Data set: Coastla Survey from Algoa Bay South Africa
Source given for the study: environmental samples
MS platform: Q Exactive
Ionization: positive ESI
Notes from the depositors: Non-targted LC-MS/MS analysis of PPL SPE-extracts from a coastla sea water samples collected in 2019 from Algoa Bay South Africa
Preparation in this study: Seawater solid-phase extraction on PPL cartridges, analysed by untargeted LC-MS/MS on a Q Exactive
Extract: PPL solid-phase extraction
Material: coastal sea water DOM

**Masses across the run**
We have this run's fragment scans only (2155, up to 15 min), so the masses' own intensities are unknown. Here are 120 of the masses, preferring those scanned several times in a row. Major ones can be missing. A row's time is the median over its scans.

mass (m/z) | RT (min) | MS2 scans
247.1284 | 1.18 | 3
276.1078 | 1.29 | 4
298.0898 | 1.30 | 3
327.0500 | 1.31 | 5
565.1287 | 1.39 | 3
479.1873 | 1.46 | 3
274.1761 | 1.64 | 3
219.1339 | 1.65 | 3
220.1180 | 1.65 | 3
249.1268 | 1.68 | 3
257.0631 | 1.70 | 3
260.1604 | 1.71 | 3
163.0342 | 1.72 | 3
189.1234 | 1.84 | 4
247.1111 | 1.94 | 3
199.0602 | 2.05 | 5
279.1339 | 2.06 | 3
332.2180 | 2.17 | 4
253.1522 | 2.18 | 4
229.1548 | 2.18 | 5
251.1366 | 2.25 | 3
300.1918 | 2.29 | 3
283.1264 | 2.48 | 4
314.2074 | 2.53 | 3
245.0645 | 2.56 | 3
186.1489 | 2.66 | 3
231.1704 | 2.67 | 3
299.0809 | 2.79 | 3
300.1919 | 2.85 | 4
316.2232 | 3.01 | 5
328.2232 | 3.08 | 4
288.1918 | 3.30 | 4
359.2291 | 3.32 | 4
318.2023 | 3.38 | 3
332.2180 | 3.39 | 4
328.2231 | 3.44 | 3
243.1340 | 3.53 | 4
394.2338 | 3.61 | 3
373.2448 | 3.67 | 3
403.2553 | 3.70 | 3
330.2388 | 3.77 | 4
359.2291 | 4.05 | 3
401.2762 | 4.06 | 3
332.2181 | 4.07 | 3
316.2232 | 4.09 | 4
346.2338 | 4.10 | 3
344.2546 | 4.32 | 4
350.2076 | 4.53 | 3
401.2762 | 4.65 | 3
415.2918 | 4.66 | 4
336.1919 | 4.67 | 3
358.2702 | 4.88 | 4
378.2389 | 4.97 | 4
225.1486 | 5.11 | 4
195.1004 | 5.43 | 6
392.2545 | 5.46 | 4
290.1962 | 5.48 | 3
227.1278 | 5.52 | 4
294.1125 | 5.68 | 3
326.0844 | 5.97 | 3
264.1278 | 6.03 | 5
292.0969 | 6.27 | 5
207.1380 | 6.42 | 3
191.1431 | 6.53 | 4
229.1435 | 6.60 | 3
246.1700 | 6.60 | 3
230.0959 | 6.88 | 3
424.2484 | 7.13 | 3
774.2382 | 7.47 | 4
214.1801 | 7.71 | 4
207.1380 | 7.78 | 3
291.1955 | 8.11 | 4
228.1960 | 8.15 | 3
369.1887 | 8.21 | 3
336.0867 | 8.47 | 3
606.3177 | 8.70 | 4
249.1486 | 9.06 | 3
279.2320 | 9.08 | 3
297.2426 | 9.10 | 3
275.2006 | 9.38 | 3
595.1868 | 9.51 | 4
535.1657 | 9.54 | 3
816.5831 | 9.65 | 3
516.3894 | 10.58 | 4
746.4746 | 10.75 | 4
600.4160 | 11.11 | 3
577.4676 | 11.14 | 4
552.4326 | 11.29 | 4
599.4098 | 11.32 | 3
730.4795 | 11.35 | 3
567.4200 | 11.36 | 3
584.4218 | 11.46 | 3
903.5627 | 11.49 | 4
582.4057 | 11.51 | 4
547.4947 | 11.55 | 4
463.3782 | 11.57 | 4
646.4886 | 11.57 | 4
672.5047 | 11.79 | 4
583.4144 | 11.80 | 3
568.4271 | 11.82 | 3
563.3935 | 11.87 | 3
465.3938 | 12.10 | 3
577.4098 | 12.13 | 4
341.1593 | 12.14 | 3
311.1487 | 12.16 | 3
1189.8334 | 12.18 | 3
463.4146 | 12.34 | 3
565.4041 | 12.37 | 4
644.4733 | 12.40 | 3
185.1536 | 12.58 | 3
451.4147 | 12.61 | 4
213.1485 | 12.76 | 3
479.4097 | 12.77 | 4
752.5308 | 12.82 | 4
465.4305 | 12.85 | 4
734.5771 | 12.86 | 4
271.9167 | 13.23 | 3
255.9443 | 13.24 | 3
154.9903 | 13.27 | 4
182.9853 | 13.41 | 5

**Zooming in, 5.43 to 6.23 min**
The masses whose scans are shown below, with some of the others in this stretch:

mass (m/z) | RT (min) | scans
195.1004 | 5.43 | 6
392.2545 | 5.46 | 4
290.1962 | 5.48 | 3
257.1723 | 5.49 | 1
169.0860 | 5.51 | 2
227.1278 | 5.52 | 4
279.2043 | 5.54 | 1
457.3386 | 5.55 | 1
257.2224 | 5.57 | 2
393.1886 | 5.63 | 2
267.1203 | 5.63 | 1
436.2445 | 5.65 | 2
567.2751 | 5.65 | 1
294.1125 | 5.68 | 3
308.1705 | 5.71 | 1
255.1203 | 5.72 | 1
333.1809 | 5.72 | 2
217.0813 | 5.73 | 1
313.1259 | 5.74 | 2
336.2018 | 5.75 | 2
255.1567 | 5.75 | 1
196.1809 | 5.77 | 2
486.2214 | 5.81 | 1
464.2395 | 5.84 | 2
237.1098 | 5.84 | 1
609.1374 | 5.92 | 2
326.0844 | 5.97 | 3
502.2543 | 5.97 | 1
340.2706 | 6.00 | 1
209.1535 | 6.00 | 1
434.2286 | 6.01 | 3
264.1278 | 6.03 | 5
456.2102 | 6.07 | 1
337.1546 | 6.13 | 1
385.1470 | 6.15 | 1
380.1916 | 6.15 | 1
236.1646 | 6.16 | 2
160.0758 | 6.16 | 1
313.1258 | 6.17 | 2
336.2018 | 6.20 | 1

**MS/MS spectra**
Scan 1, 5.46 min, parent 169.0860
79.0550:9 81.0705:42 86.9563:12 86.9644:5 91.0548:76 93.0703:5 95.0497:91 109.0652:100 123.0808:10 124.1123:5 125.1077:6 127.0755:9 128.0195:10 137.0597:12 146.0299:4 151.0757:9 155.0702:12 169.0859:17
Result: The ion is C9H13O3+.
Peak formulas, by exact mass: 79.0550 = C6H7+ (C3H6O3 lost); 81.0705 = C6H9+ (C3H4O3 lost); 91.0548 = C7H7+ (C2H6O3 lost); 93.0703 = C7H9+ (C2H4O3 lost); 95.0497 = C6H7O+ (C3H6O2 lost); 109.0652 = C7H9O+ (C2H4O2 lost); 123.0808 = C8H11O+ (CH2O2 lost); 127.0755 = C7H11O2+ (C2H2O lost); 137.0597 = C8H9O2+ (CH4O lost); 151.0757 = C9H11O2+ (H2O lost); 155.0702 = C8H11O3+ (CH2 lost); 169.0859 = precursor

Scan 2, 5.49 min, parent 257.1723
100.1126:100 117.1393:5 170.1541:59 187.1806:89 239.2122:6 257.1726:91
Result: Fragments with one fitting formula: 117.1393 C6H17N2+, 100.1126 C6H14N+.

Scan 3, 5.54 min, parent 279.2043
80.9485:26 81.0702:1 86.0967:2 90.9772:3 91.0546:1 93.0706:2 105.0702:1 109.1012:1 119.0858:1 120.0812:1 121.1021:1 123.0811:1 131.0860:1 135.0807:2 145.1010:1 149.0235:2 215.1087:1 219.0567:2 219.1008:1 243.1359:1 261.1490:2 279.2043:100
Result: The ion is C14H28N2NaO2+. Another ion of the same compound would help confirm this.

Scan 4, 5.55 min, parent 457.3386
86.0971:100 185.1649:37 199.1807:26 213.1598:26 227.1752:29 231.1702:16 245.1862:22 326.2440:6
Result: Likely formula C23H44N4O5 ([M+H]+, ion C23H45N4O5+).
Peak formulas, by exact mass: 86.0971 = C5H12N+; 185.1649 = C10H21N2O+; 199.1807 = C11H23N2O+; 213.1598 = C11H21N2O2+; 227.1752 = C12H23N2O2+; 231.1702 = C11H23N2O3+; 245.1862 = C12H25N2O3+; 326.2440 = C17H32N3O3+ (C6H13NO2 lost)

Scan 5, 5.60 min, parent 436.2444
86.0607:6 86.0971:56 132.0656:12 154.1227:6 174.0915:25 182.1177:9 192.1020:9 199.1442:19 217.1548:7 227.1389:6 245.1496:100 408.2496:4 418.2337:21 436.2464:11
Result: Likely formula C22H33N3O6 ([M+H]+, ion C22H34N3O6+).
Peak formulas, by exact mass: 86.0607 = C4H8NO+; 86.0971 = C5H12N+; 132.0656 = C5H10NO3+; 154.1227 = C9H16NO+; 174.0915 = C11H12NO+; 182.1177 = C10H16NO2+; 192.1020 = C11H14NO2+; 199.1442 = C10H19N2O2+; 217.1548 = C10H21N2O3+; 227.1389 = C11H19N2O3+; 245.1496 = C11H21N2O4+ (C11H13NO2 lost); 408.2496 = C21H34N3O5+ (CO lost); 418.2337 = C22H32N3O5+ (H2O lost); 436.2464 = precursor

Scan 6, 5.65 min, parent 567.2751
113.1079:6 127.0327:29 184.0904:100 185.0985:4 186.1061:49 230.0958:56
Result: Fragments with one fitting formula: 113.1079 C6H13N2+. Ranked ion formulas (unconfirmed): C29H39N6O4S+ 0.09.

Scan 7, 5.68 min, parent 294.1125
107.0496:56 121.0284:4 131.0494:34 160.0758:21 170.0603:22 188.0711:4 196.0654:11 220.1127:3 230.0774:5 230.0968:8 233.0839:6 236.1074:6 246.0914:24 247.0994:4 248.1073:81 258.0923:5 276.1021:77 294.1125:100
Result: Likely formula C18H15NO3 ([M+H]+, ion C18H16NO3+).
Peak formulas, by exact mass: 107.0496 = C7H7O+ (C11H9NO2 lost); 121.0284 = C7H5O2+ (C11H11NO lost); 131.0494 = C9H7O+ (C9H9NO2 lost); 160.0758 = C10H10NO+ (C8H6O2 lost); 170.0603 = C11H8NO+ (C7H8O2 lost); 188.0711 = C11H10NO2+ (C7H6O lost); 220.1127 = C16H14N+ (C2H2O3 lost); 230.0968 = C17H12N+ (CH2O2 + H2O lost); 236.1074 = C16H14NO+ (C2H2O2 lost); 246.0914 = C17H12NO+ (CH4O2 lost); 248.1073 = C17H14NO+ (CH2O2 lost); 258.0923 = C18H12NO+ (2 H2O lost); 276.1021 = C18H14NO2+ (H2O lost); 294.1125 = precursor

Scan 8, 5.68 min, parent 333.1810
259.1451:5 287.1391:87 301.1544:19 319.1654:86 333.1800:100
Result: Likely formula C18H24N2O4 ([M+H]+, ion C18H25N2O4+).
Peak formulas, by exact mass: 259.1451 = C15H19N2O2+ (C3H6O2 lost); 287.1391 = C16H19N2O3+ (C2H6O lost); 319.1654 = C17H23N2O4+ (CH2 lost); 333.1800 = precursor

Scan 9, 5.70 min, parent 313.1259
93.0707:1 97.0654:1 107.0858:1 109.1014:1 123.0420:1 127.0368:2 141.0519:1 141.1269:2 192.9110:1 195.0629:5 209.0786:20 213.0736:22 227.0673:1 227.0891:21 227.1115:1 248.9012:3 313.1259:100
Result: Likely formula C13H22O7 ([M+Na]+, ion C13H22NaO7+).
Peak formulas, by exact mass: 93.0707 = C7H9+; 97.0654 = C6H9O+; 107.0858 = C8H11+; 109.1014 = C8H13+; 123.0420 = C5H8NaO2+ (C8H14O5 lost); 127.0368 = C4H8NaO3+ (C9H14O4 lost); 141.0519 = C5H10NaO3+ (C8H12O4 lost); 141.1269 = C9H17O+ (C4H5NaO6 lost); 195.0629 = C8H12NaO4+ (C5H10O3 lost); 209.0786 = C9H14NaO4+ (C4H8O3 lost); 213.0736 = C8H14NaO5+ (C5H8O2 lost); 227.0891 = C9H16NaO5+ (C4H6O2 lost); 313.1259 = precursor
Chance of each structure for C13H22O7 [M+Na]+: COC(=O)CC(C)OC(=O)CC(C)OC(=O)CC(C)O 0.13; other 0.87

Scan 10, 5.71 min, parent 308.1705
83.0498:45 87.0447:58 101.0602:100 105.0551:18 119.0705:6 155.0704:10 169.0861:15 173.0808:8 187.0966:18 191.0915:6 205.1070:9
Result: Elutes with scan 9, and together they fit one molecule, C13H22O7, as [M+Na]+ there and [M+NH4]+ here. That would make the ion C13H26NO7+.
Peak formulas, by exact mass: 83.0498 = C5H7O+; 87.0447 = C4H7O2+; 101.0602 = C5H9O2+; 105.0551 = C4H9O3+; 119.0705 = C5H11O3+ (C8H15NO4 lost); 155.0704 = C8H11O3+; 169.0861 = C9H13O3+; 173.0808 = C8H13O4+ (C5H13NO3 lost); 187.0966 = C9H15O4+ (C4H11NO3 lost); 191.0915 = C8H15O5+ (C5H11NO2 lost); 205.1070 = C9H17O5+ (C4H9NO2 lost)

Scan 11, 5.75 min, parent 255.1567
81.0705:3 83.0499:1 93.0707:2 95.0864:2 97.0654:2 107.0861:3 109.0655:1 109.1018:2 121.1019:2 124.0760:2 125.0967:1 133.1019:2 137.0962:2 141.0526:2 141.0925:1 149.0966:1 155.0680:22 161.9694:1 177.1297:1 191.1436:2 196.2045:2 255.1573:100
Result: Best ion formula, uncertain: C12H24NaO4+.
Peak formulas, by exact mass: 81.0705 = C6H9+; 83.0499 = C5H7O+; 93.0707 = C7H9+; 95.0864 = C7H11+; 97.0654 = C6H9O+; 107.0861 = C8H11+; 109.0655 = C7H9O+; 109.1018 = C8H13+; 121.1019 = C9H13+; 125.0967 = C8H13O+; 133.1019 = C10H13+; 137.0962 = C9H13O+; 141.0526 = C5H10NaO3+ (C7H14O lost); 149.0966 = C10H13O+; 155.0680 = C6H12NaO3+ (C6H12O lost); 255.1573 = precursor

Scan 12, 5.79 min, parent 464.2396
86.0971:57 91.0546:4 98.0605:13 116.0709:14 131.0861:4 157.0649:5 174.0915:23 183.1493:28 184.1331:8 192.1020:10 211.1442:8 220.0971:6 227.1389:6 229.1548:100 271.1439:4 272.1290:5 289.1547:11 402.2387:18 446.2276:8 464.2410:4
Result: Likely formula C23H33N3O7 ([M+H]+, ion C23H34N3O7+).
Peak formulas, by exact mass: 86.0971 = C5H12N+; 91.0546 = C7H7+; 98.0605 = C5H8NO+; 116.0709 = C5H10NO2+; 131.0861 = C10H11+; 157.0649 = C11H9O+; 174.0915 = C11H12NO+; 183.1493 = C10H19N2O+; 184.1331 = C10H18NO2+; 192.1020 = C11H14NO2+; 211.1442 = C11H19N2O2+; 220.0971 = C12H14NO3+; 227.1389 = C11H19N2O3+; 229.1548 = C11H21N2O3+; 271.1439 = C16H19N2O2+ (C7H15NO5 lost); 272.1290 = C16H18NO3+ (C7H16N2O4 lost); 289.1547 = C16H21N2O3+ (C7H13NO4 lost); 402.2387 = C22H32N3O4+ (CH2O3 lost); 464.2410 = precursor

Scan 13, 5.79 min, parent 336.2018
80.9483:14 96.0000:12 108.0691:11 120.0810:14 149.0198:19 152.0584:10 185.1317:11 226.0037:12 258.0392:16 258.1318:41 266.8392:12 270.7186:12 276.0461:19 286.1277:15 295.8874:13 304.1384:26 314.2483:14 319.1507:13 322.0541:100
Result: Best ion formula, uncertain: C15H30NO7+. Another ion of the same compound would help confirm this.

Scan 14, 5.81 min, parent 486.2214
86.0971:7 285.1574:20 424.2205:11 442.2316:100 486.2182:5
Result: Comes out with scan 12, and the two masses fit one molecule, C23H33N3O7, as [M+H]+ there and [M+Na]+ here. So this ion is probably C23H33N3NaO7+.
Peak formulas, by exact mass: 86.0971 = C5H12N+; 285.1574 = C15H22N2NaO2+; 424.2205 = C22H31N3NaO4+ (CH2O3 lost); 442.2316 = C22H33N3NaO5+ (CO2 lost); 486.2182 = precursor

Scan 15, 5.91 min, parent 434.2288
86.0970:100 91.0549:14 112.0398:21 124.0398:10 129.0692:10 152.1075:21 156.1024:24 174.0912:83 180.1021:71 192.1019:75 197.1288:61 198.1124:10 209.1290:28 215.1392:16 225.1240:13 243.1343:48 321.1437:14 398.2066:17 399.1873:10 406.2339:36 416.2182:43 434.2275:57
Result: Likely formula C22H31N3O6 ([M+H]+, ion C22H32N3O6+).
Peak formulas, by exact mass: 86.0970 = C5H12N+; 91.0549 = C7H7+; 112.0398 = C5H6NO2+; 124.0398 = C6H6NO2+; 129.0692 = C10H9+; 152.1075 = C9H14NO+; 156.1024 = C8H14NO2+; 174.0912 = C11H12NO+; 180.1021 = C10H14NO2+; 192.1019 = C11H14NO2+; 197.1288 = C10H17N2O2+; 198.1124 = C10H16NO3+; 209.1290 = C11H17N2O2+; 215.1392 = C10H19N2O3+; 225.1240 = C11H17N2O3+; 243.1343 = C11H19N2O4+ (C11H13NO2 lost); 406.2339 = C21H32N3O5+ (CO lost); 416.2182 = C22H30N3O5+ (H2O lost); 434.2275 = precursor

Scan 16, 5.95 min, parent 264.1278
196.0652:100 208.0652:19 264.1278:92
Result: Likely formula C12H17N5S ([M+H]+, ion C12H18N5S+). Class: Imidazopyrimidines.
Peak formulas, by exact mass: 196.0652 = C7H10N5S+ (C5H8 lost); 208.0652 = C8H10N5S+ (C4H8 lost); 264.1278 = precursor
Chance of each structure for C12H17N5S [M+H]+: CSc1nc(NCC=C(C)C)c2ncn(C)c2n1 0.50; CSc1nc(NCC=C(C)C)c2c(ncn2C)n1 0.09; CSc1nc(NCC=C(C)C)c2n[nH]c(C)c2n1 0.03; other 0.38

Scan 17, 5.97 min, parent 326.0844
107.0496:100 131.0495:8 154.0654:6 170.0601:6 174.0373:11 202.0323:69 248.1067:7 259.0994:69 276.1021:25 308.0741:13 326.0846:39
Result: Likely formula C18H15NO3S ([M+H]+, ion C18H16NO3S+).
Peak formulas, by exact mass: 107.0496 = C7H7O+; 131.0495 = C9H7O+ (C9H9NO2S lost); 154.0654 = C11H8N+ (C7H8O3S lost); 170.0601 = C11H8NO+ (C7H8O2S lost); 174.0373 = C10H8NS+ (C8H8O3 lost); 202.0323 = C11H8NOS+ (C7H8O2 lost); 248.1067 = C17H14NO+ (CH2O2S lost); 259.0994 = C18H13NO+•; 276.1021 = C18H14NO2+ (H2OS lost); 308.0741 = C18H14NO2S+ (H2O lost); 326.0846 = precursor

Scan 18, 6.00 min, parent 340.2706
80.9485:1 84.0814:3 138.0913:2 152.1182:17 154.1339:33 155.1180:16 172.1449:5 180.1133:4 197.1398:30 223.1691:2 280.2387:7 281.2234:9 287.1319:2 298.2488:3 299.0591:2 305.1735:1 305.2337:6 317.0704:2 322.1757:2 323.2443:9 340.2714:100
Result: Likely formula C17H33N5O2 ([M+H]+, ion C17H34N5O2+).
Peak formulas, by exact mass: 84.0814 = C5H10N+; 138.0913 = C8H12NO+; 152.1182 = C8H14N3+ (C9H20N2O2 lost); 154.1339 = C8H16N3+ (C9H18N2O2 lost); 155.1180 = C8H15N2O+ (C9H19N3O lost); 172.1449 = C8H18N3O+ (C9H16N2O lost); 180.1133 = C9H14N3O+ (C8H20N2O lost); 197.1398 = C9H17N4O+ (C8H17NO lost); 223.1691 = C14H23O2+ (C3H11N5 lost); 280.2387 = C16H30N3O+ (CH4N2O lost); 281.2234 = C16H29N2O2+ (CH5N3 lost); 298.2488 = C16H32N3O2+ (CH2N2 lost); 305.2337 = C17H29N4O+ (H2O + NH3 lost); 323.2443 = C17H31N4O2+ (NH3 lost); 340.2714 = precursor

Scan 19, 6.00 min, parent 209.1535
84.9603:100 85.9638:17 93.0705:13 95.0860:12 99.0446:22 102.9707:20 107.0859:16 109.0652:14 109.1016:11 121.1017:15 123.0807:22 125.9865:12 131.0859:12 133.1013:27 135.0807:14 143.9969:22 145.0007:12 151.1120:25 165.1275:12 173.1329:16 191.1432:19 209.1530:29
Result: The ion is C13H21O2+.
Peak formulas, by exact mass: 93.0705 = C7H9+ (C6H12O2 lost); 95.0860 = C7H11+ (C6H10O2 lost); 99.0446 = C5H7O2+ (C8H14 lost); 107.0859 = C8H11+ (C5H10O2 lost); 109.0652 = C7H9O+ (C6H12O lost); 109.1016 = C8H13+ (C5H8O2 lost); 121.1017 = C9H13+ (C4H8O2 lost); 123.0807 = C8H11O+ (C5H10O lost); 131.0859 = C10H11+; 133.1013 = C10H13+ (C3H8O2 lost); 135.0807 = C9H11O+ (C4H10O lost); 151.1120 = C10H15O+ (C3H6O lost); 165.1275 = C11H17O+ (C2H4O lost); 173.1329 = C13H17+ (2 H2O lost); 191.1432 = C13H19O+ (H2O lost); 209.1530 = precursor

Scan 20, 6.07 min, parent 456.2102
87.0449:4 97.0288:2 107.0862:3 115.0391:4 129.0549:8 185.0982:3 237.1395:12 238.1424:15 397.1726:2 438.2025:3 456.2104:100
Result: Elutes with scan 15, and together they fit one molecule, C22H31N3O6, as [M+H]+ there and [M+Na]+ here. That would make the ion C22H31N3NaO6+.
Peak formulas, by exact mass: 87.0449 = C4H7O2+; 97.0288 = C5H5O2+; 107.0862 = C8H11+; 115.0391 = C5H7O3+; 129.0549 = C6H9O3+; 237.1395 = C16H17N2+; 238.1424 = C11H21NNaO3+; 456.2104 = precursor

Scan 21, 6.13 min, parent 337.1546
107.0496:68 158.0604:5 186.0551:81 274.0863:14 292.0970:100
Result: Best formula C20H20N2O3 as [M+H]+; not identified further.
Peak formulas, by exact mass: 107.0496 = C7H7O+; 158.0604 = C10H8NO+ (C10H13NO2 lost); 186.0551 = C11H8NO2+ (C9H13NO lost); 274.0863 = C18H12NO2+; 292.0970 = C18H14NO3+ (C2H7N lost)

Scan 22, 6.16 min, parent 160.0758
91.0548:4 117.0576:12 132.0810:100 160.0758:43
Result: Likely formula C10H9NO ([M+H]+, ion C10H10NO+).
Peak formulas, by exact mass: 91.0548 = C7H7+ (C3H3NO lost); 117.0576 = C8H7N+•; 132.0810 = C9H10N+ (CO lost); 160.0758 = precursor
Chance of each structure for C10H9NO [M+H]+: 1-Methyl-1H-indole-3-carbaldehyde, Cn1cc(C=O)c2ccccc21 0.14; Echinopsine, Cn1ccc(=O)c2ccccc21 0.06; 2-methylindolizine-1-carbaldehyde, Cc1cn2ccccc2c1C=O 0.05; other 0.75

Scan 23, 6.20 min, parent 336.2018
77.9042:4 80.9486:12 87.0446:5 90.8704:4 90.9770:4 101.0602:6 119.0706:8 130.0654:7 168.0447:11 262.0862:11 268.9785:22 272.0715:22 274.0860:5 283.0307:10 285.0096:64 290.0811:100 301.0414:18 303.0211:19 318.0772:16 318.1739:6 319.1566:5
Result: Best ion formula, uncertain: C15H30NO7+. Another ion of the same compound would help confirm this. Much of the strong signal is not assigned to this ion.

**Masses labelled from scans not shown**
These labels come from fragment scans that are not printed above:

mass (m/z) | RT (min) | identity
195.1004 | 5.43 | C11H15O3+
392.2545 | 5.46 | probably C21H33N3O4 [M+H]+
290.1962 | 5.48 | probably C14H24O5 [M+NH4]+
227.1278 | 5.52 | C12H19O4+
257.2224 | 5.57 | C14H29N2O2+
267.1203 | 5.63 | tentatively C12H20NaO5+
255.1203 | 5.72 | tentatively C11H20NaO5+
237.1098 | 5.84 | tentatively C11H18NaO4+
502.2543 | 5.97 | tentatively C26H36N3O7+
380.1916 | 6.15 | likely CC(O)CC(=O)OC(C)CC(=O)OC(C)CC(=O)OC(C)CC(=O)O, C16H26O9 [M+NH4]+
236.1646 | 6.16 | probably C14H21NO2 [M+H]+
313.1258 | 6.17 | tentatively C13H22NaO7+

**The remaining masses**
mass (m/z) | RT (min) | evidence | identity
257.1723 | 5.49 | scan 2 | unassigned
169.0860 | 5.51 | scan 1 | C9H13O3+
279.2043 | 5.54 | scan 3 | probably C14H28N2NaO2+
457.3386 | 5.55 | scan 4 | probably C23H44N4O5 [M+H]+
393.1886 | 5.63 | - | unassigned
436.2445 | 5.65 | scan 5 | probably C22H33N3O6 [M+H]+
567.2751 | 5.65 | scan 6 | unassigned
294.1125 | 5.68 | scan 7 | probably C18H15NO3 [M+H]+
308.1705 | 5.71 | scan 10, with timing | probably [M+NH4]+ of the molecule that gives 313.1259 (C13H22O7)
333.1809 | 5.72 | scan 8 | probably C18H24N2O4 [M+H]+
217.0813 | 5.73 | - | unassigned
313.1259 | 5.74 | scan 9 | probably C13H22O7 [M+Na]+
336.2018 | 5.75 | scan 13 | tentatively C15H30NO7+
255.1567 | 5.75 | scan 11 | tentatively C12H24NaO4+
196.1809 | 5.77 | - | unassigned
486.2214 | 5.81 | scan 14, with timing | probably [M+Na]+ of the molecule that gives 464.2395 (C23H33N3O7)
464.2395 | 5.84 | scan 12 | probably C23H33N3O7 [M+H]+
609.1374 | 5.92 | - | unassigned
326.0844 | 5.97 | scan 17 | probably C18H15NO3S [M+H]+
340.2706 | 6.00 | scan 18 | probably C17H33N5O2 [M+H]+
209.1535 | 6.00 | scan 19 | C13H21O2+
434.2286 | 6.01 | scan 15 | probably C22H31N3O6 [M+H]+
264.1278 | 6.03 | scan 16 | probably C12H17N5S [M+H]+
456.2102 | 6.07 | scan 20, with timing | probably [M+Na]+ of the molecule that gives 434.2286 (C22H31N3O6)
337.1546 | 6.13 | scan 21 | probably C20H20N2O3 [M+H]+
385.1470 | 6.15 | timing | probably [M+Na]+ of the molecule that gives 380.1916 (C16H26O9)
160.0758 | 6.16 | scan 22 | probably C10H9NO [M+H]+
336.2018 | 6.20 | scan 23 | tentatively C15H30NO7+ (the spectrum may be mixed)

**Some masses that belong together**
- At 5.74 min, 2 masses probably come from one molecule, C13H22O7: 313.1259 [M+Na]+ and 308.1705 [M+NH4]+.
- At 5.84 min, 2 masses probably come from one molecule, C23H33N3O7: 464.2395 [M+H]+ and 486.2214 [M+Na]+.
- At 6.01 min, 2 masses probably come from one molecule, C22H31N3O6: 434.2286 [M+H]+ and 456.2102 [M+Na]+.
- At 6.15 min, 2 masses probably come from one molecule, likely CC(O)CC(=O)OC(C)CC(=O)OC(C)CC(=O)OC(C)CC(=O)O (C16H26O9): 380.1916 [M+NH4]+ and 385.1470 [M+Na]+.